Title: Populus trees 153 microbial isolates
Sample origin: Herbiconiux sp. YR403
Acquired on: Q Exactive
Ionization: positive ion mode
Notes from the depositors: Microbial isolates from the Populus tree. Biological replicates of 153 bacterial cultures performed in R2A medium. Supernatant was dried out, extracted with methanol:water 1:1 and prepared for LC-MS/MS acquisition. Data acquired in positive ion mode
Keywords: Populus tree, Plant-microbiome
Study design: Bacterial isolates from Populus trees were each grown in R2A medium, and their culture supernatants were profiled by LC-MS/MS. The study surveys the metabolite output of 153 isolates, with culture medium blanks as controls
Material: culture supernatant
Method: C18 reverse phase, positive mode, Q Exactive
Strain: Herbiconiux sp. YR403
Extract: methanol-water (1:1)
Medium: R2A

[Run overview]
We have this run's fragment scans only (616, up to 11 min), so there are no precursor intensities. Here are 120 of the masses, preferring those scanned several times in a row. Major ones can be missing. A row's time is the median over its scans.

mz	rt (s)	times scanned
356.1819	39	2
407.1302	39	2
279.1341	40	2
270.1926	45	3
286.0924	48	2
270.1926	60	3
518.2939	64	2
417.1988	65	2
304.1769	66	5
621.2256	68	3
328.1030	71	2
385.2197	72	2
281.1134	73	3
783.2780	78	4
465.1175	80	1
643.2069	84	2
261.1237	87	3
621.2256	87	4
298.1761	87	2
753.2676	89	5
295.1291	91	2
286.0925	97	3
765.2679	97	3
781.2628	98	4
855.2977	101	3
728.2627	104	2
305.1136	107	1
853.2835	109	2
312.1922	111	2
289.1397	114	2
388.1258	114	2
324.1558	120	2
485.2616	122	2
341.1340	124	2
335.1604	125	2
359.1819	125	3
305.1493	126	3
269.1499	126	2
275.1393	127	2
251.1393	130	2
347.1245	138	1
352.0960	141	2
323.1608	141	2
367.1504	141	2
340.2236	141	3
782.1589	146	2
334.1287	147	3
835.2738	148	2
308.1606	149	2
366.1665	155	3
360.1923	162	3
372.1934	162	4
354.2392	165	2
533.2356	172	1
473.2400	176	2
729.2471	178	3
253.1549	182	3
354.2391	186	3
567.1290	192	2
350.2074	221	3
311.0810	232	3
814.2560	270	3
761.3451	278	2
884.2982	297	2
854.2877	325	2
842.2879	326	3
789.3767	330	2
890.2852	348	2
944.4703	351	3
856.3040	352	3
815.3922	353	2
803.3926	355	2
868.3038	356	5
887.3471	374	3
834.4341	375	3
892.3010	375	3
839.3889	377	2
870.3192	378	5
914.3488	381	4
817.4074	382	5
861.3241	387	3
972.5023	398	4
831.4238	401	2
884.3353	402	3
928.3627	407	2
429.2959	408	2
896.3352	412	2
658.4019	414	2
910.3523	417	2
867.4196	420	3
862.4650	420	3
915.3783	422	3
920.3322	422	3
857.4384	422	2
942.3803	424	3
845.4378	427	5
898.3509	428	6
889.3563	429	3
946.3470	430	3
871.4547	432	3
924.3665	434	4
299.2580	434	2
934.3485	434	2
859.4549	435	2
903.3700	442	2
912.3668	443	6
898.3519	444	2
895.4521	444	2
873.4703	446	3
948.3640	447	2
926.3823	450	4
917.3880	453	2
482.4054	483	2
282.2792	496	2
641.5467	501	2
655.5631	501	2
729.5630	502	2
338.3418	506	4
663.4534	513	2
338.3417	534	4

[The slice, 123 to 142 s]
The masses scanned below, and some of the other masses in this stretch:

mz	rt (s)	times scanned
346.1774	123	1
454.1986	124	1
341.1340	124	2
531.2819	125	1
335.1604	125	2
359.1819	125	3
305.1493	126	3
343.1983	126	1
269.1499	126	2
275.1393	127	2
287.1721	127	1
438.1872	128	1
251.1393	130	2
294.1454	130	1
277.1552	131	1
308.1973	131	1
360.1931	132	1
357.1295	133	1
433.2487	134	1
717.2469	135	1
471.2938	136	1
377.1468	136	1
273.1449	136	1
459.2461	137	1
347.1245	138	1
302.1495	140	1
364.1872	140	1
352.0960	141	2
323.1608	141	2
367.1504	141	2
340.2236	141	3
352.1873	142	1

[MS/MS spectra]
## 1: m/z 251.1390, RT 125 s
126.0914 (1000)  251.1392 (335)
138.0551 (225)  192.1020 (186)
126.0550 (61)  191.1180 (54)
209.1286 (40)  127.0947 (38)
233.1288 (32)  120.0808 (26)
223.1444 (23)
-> The ion is C13H19N2O3+.
Peak formulas, by exact mass:
  251.1392: C13H19N2O3+ precursor
  209.1286: C11H17N2O2+ (loss of C2H2O)
  192.1020: C11H14NO2+ (loss of C2H5NO)
  191.1180: C11H15N2O+ (loss of C2H4O2)
  138.0551: C7H8NO2+
  126.0914: C7H12NO+
  126.0550: C6H8NO2+

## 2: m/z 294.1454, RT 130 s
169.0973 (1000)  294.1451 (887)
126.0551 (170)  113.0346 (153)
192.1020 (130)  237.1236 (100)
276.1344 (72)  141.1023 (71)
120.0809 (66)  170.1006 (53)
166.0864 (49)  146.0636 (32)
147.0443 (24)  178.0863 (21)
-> C14H20N3O4+; most likely C14H19N3O4 as [M+H]+. No structure assigned.
Peak formulas, by exact mass:
  294.1451: C14H20N3O4+ precursor
  276.1344: C14H18N3O3+ (loss of H2O)
  237.1236: C12H17N2O3+ (loss of C2H3NO)
  192.1020: C11H14NO2+
  169.0973: C8H13N2O2+
  166.0864: C9H12NO2+
  141.1023: C7H13N2O+
  126.0551: C6H8NO2+
  120.0809: C8H10N+
  113.0346: C4H5N2O2+

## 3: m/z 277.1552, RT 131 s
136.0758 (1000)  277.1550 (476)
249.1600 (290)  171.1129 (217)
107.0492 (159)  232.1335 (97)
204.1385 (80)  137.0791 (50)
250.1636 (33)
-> Level 3: C15H20N2O3 | [M+H]+ | Cyclo(Tyr-Leu) or isomer | CC(C)CC1NC(=O)C(Cc2ccc(O)cc2)NC1=O. Compound class: Organic acids and derivatives > Carboxylic acids and derivatives.
Peak formulas, by exact mass:
  277.1550: C15H21N2O3+ precursor
  249.1600: C14H21N2O2+ (loss of CO)
  232.1335: C14H18NO2+ (loss of CH3NO)
  171.1129: C8H15N2O2+
  136.0758: C8H10NO+
  107.0492: C7H7O+

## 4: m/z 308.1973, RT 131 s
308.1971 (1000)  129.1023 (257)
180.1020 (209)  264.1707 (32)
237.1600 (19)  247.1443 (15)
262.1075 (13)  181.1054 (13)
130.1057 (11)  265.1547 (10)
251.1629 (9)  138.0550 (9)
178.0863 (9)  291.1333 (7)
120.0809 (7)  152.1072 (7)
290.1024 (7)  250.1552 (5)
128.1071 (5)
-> Ion formula probably C16H26N3O3+. A better scan would help confirm this.
Peak formulas, by exact mass:
  308.1971: C16H26N3O3+ precursor
  264.1707: C14H22N3O2+ (loss of C2H4O)
  247.1443: C14H19N2O2+ (loss of C2H7NO)
  237.1600: C13H21N2O2+ (loss of C3H5NO)
  180.1020: C10H14NO2+
  129.1023: C6H13N2O+

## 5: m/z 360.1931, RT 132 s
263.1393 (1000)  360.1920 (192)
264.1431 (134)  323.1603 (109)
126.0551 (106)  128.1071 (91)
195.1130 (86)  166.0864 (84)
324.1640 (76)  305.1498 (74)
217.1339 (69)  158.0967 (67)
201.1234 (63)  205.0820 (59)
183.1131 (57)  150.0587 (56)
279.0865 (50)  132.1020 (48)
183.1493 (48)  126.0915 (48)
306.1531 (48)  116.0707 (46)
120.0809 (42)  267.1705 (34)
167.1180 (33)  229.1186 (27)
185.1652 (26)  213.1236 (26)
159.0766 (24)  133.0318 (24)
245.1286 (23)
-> Tentatively Pro-Pro-Phe, O=C(O)C(Cc1ccccc1)NC(=O)C1CCCN1C(=O)C1CCCN1 or a related isomer (C19H25N3O4, [M+H]+). Class: Polypeptides.
Peak formulas, by exact mass:
  360.1920: C19H26N3O4+ precursor
  305.1498: C16H21N2O4+ (loss of C3H5N)
  263.1393: C14H19N2O3+ (loss of C5H7NO)
  217.1339: C13H17N2O+
  201.1234: C9H17N2O3+
  195.1130: C10H15N2O2+
  183.1493: C10H19N2O+
  183.1131: C9H15N2O2+
  166.0864: C9H12NO2+
  158.0967: C11H12N+
  132.1020: C6H14NO2+
  128.1071: C7H14NO+
  126.0915: C7H12NO+
  126.0551: C6H8NO2+
  120.0809: C8H10N+
  116.0707: C5H10NO2+

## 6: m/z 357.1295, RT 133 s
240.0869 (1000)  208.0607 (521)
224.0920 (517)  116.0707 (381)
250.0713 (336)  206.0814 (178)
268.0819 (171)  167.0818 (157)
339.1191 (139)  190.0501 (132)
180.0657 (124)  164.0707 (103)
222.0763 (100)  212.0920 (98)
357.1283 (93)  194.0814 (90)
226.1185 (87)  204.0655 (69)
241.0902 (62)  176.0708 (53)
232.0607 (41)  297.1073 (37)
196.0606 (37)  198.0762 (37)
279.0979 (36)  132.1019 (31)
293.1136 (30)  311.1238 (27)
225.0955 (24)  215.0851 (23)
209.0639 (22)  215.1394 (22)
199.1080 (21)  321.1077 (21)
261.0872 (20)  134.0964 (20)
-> Ion formula probably C15H21N2O8+.
Peak formulas, by exact mass:
  357.1283: C15H21N2O8+ precursor
  339.1191: C15H19N2O7+ (loss of H2O)
  268.0819: C12H14NO6+ (loss of C3H7NO2)
  250.0713: C12H12NO5+
  240.0869: C11H14NO5+
  232.0607: C12H10NO4+
  224.0920: C11H14NO4+
  222.0763: C11H12NO4+
  212.0920: C10H14NO4+
  208.0607: C10H10NO4+
  206.0814: C11H12NO3+
  204.0655: C11H10NO3+
  194.0814: C10H12NO3+
  190.0501: C10H8NO3+
  180.0657: C9H10NO3+
  176.0708: C10H10NO2+
  167.0818: C8H11N2O2+
  164.0707: C9H10NO2+
  116.0707: C5H10NO2+

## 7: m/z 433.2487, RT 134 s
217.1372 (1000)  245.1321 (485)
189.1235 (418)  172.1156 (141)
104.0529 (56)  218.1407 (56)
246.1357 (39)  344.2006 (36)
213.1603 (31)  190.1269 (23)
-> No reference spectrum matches. Ranked ion formulas (unconfirmed): C19H37N4O5S+, score 0.20.

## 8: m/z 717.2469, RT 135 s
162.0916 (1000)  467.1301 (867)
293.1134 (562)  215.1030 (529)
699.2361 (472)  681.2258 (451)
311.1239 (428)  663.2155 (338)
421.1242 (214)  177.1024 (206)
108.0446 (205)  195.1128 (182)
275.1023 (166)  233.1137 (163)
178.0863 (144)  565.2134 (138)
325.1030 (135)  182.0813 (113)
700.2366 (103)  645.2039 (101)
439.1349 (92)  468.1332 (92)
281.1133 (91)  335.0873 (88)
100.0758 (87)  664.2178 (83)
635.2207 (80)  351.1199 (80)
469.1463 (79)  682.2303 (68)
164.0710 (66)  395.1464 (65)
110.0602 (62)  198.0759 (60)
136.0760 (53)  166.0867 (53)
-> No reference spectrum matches. Ranked ion formulas (unconfirmed): C29H41N4O17+, score 0.27. Mass differences fit H2O to 699.2361, 2 H2O to 681.2258, 3 H2O to 663.2155. Small ions: 166.0867 C9H12NO2+, 136.0760 C8H10NO+, 110.0602 C6H8NO+, 108.0446 C6H6NO+, 100.0758 C5H10NO+.

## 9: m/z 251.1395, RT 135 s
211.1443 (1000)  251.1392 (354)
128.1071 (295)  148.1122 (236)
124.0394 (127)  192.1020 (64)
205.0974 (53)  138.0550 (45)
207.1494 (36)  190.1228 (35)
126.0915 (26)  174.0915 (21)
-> The ion is C13H19N2O3+. A better scan would help confirm this.
Peak formulas, by exact mass:
  251.1392: C13H19N2O3+ precursor
  205.0974: C11H13N2O2+ (loss of C2H6O)
  192.1020: C11H14NO2+ (loss of C2H5NO)
  148.1122: C10H14N+
  138.0550: C7H8NO2+
  128.1071: C7H14NO+
  124.0394: C6H6NO2+

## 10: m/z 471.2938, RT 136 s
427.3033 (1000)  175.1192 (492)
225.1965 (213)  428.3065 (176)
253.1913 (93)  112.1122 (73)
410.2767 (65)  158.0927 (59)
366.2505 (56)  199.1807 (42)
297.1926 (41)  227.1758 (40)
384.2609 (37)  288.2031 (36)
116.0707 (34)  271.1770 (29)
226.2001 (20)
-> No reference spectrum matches. No formula scored well. Mass differences fit CO2 to 427.3033. Small ions: 158.0927 C6H12N3O2+, 112.1122 C7H14N+.

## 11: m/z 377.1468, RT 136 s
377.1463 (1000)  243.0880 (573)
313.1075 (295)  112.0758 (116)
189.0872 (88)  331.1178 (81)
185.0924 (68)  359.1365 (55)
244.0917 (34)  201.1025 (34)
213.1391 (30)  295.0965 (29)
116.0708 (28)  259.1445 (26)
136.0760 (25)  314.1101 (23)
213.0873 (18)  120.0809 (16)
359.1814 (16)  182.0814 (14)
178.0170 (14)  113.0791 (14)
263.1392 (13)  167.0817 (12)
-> [M+H]+ of C17H20N4O6, probably Riboflavin, Cc1cc2nc3c(=O)[nH]c(=O)nc-3n(CC(O)C(O)C(O)CO)c2cc1C. Class: Pteridines and derivatives. A better scan would help confirm this.
Peak formulas, by exact mass:
  377.1463: C17H21N4O6+ precursor
  359.1365: C17H19N4O5+ (loss of H2O)
  331.1178: C16H17N3O5+•
  259.1445: C15H19N2O2+
  243.0880: C12H11N4O2+
  213.1391: C14H17N2+
  201.1025: C12H13N2O+
  189.0872: C7H13N2O4+
  185.0924: C8H13N2O3+
  136.0760: C8H10NO+
  116.0708: C5H10NO2+
  112.0758: C6H10NO+
Chance of each structure for C17H20N4O6 [M+H]+:
  Riboflavin, Cc1cc2nc3c(=O)[nH]c(=O)nc-3n(CC(O)C(O)C(O)CO)c2cc1C 73%
  other 27%

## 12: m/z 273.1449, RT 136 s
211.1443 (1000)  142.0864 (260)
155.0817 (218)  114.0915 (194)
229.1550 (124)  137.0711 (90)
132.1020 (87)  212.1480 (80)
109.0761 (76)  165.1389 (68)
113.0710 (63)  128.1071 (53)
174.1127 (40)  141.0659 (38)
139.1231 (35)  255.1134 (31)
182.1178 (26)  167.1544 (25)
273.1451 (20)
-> C12H21N2O5+; most likely C12H20N2O5 as [M+H]+. No structure assigned. Class: Carboxylic acids and derivatives.
Peak formulas, by exact mass:
  273.1451: C12H21N2O5+ precursor
  229.1550: C11H21N2O3+ (loss of CO2)
  211.1443: C11H19N2O2+ (loss of CH2O3)
  174.1127: C8H16NO3+ (loss of C4H5NO2)
  165.1389: C10H17N2+
  155.0817: C7H11N2O2+
  142.0864: C7H12NO2+
  137.0711: C7H9N2O+
  132.1020: C6H14NO2+
  128.1071: C7H14NO+
  114.0915: C6H12NO+
  113.0710: C5H9N2O+
  109.0761: C6H9N2+

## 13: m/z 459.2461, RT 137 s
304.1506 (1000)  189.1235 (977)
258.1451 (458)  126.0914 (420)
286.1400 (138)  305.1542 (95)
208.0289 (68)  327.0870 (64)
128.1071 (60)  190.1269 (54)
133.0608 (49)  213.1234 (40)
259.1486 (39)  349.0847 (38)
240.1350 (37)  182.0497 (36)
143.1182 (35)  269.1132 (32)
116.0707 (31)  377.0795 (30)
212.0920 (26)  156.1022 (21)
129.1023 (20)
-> Ion formula probably C20H35N4O8+.
Peak formulas, by exact mass:
  304.1506: C12H22N3O6+
  286.1400: C12H20N3O5+
  258.1451: C11H20N3O4+
  189.1235: C8H17N2O3+
  133.0608: C4H9N2O3+
  128.1071: C7H14NO+
  126.0914: C7H12NO+

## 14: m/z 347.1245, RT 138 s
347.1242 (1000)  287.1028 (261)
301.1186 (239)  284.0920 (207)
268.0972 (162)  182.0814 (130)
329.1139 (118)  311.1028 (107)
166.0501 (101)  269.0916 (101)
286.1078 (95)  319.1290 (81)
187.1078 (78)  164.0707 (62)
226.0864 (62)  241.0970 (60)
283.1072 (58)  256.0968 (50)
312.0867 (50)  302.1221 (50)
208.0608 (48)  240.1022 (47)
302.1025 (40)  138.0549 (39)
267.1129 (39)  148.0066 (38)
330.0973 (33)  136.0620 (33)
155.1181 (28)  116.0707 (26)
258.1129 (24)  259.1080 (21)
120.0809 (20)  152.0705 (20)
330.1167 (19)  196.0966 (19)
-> C17H19N2O6+; most likely C17H18N2O6 as [M+H]+. No structure assigned.
Peak formulas, by exact mass:
  347.1242: C17H19N2O6+ precursor
  330.0973: C17H16NO6+ (loss of NH3)
  329.1139: C17H17N2O5+ (loss of H2O)
  319.1290: C16H19N2O5+ (loss of CO)
  312.0867: C17H14NO5+ (loss of H2O + NH3)
  311.1028: C17H15N2O4+ (loss of 2 H2O)
  302.1025: C16H16NO5+ (loss of CH3NO)
  301.1186: C16H17N2O4+ (loss of CH2O2)
  287.1028: C15H15N2O4+ (loss of C2H4O2)
  286.1078: C16H16NO4+ (loss of CH3NO2)
  284.0920: C16H14NO4+ (loss of CH5NO2)
  283.1072: C16H15N2O3+ (loss of CH2O2 + H2O)
  269.0916: C15H13N2O3+ (loss of C2H6O3)
  268.0972: C16H14NO3+ (loss of CH5NO3)
  267.1129: C16H15N2O2+ (loss of CH4O4)
  259.1080: C14H15N2O3+ (loss of C3H4O3)
  258.1129: C15H16NO3+ (loss of C2H3NO3)
  256.0968: C15H14NO3+ (loss of C2H5NO3)
  241.0970: C14H13N2O2+
  240.1022: C15H14NO2+
  226.0864: C14H12NO2+
  208.0608: C10H10NO4+
  196.0966: C10H14NO3+
  182.0814: C9H12NO3+
  166.0501: C8H8NO3+
  164.0707: C9H10NO2+
  152.0705: C8H10NO2+
  138.0549: C7H8NO2+
  120.0809: C8H10N+
  116.0707: C5H10NO2+

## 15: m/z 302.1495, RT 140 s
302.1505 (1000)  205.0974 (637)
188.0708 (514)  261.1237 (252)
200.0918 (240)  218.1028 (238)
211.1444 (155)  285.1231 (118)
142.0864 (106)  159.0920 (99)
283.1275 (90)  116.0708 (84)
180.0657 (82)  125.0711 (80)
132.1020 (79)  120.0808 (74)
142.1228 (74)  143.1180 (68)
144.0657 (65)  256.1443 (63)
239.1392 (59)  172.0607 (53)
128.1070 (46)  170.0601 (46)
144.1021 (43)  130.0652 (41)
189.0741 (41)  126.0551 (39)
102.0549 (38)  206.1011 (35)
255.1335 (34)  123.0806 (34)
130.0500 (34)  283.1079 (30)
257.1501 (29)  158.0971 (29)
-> The ion is C16H20N3O3+. Class: Carboxylic acids and derivatives.
Peak formulas, by exact mass:
  302.1505: C16H20N3O3+ precursor
  285.1231: C16H17N2O3+ (loss of NH3)
  261.1237: C14H17N2O3+ (loss of C2H3N)
  256.1443: C15H18N3O+ (loss of CH2O2)
  205.0974: C11H13N2O2+ (loss of C5H7NO)
  188.0708: C11H10NO2+
  180.0657: C9H10NO3+
  170.0601: C11H8NO+
  159.0920: C10H11N2+
  158.0971: C11H12N+
  144.1021: C7H14NO2+
  144.0657: C6H10NO3+
  143.1180: C7H15N2O+
  142.1228: C8H16NO+
  142.0864: C7H12NO2+
  132.1020: C6H14NO2+
  130.0652: C9H8N+
  130.0500: C5H8NO3+
  128.1070: C7H14NO+
  126.0551: C6H8NO2+
  125.0711: C6H9N2O+
  123.0806: C8H11O+
  120.0808: C8H10N+
  116.0708: C5H10NO2+
  102.0549: C4H8NO2+

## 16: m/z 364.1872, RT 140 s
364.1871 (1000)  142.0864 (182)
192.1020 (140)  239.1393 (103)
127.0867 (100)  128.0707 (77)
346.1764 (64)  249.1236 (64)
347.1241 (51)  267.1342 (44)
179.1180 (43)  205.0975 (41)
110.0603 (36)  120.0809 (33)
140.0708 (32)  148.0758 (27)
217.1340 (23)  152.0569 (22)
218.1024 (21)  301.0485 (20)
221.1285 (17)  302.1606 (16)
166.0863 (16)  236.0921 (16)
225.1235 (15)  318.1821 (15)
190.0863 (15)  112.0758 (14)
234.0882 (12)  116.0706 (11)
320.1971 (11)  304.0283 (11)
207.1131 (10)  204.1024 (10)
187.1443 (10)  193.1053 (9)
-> C18H26N3O5+; most likely C18H25N3O5 as [M+H]+. No structure assigned.
Peak formulas, by exact mass:
  364.1871: C18H26N3O5+ precursor
  346.1764: C18H24N3O4+ (loss of H2O)
  320.1971: C17H26N3O3+ (loss of CO2)
  318.1821: C17H24N3O3+ (loss of CH2O2)
  267.1342: C13H19N2O4+ (loss of C5H7NO)
  249.1236: C13H17N2O3+
  239.1393: C12H19N2O3+
  236.0921: C12H14NO4+
  234.0882: C11H12N3O3+
  225.1235: C11H17N2O3+
  221.1285: C12H17N2O2+
  218.1024: C9H16NO5+
  217.1340: C13H17N2O+
  207.1131: C11H15N2O2+
  205.0975: C11H13N2O2+
  204.1024: C12H14NO2+
  192.1020: C11H14NO2+
  190.0863: C11H12NO2+
  187.1443: C9H19N2O2+
  179.1180: C10H15N2O+
  166.0863: C9H12NO2+
  148.0758: C9H10NO+
  142.0864: C7H12NO2+
  140.0708: C7H10NO2+
  128.0707: C6H10NO2+
  127.0867: C6H11N2O+
  120.0809: C8H10N+
  116.0706: C5H10NO2+
  112.0758: C6H10NO+
  110.0603: C6H8NO+

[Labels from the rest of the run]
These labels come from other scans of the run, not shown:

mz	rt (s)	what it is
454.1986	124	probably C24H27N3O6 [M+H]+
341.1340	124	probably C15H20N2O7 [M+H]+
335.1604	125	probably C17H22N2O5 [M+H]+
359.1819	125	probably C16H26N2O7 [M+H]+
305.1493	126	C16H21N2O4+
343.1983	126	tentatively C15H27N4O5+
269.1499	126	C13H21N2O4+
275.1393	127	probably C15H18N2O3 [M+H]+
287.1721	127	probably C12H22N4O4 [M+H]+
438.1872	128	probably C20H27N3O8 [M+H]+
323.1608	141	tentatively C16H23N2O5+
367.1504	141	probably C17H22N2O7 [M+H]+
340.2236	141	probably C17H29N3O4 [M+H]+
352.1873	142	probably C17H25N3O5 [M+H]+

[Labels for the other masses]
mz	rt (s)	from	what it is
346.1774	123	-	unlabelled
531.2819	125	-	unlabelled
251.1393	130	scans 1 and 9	C13H19N2O3+
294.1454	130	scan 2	probably C14H19N3O4 [M+H]+
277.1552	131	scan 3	tentatively Cyclo(Tyr-Leu) or an isomer, C15H20N2O3 [M+H]+
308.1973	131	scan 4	tentatively C16H26N3O3+
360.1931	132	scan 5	tentatively Pro-Pro-Phe or an isomer, C19H25N3O4 [M+H]+
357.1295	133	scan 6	tentatively C15H21N2O8+
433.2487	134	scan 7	unlabelled
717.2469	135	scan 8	unlabelled
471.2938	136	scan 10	unlabelled
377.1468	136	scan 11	likely Riboflavin, C17H20N4O6 [M+H]+
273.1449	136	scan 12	probably C12H20N2O5 [M+H]+
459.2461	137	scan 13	tentatively C20H35N4O8+
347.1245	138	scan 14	probably C17H18N2O6 [M+H]+
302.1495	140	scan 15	C16H20N3O3+
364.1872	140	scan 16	probably C18H25N3O5 [M+H]+
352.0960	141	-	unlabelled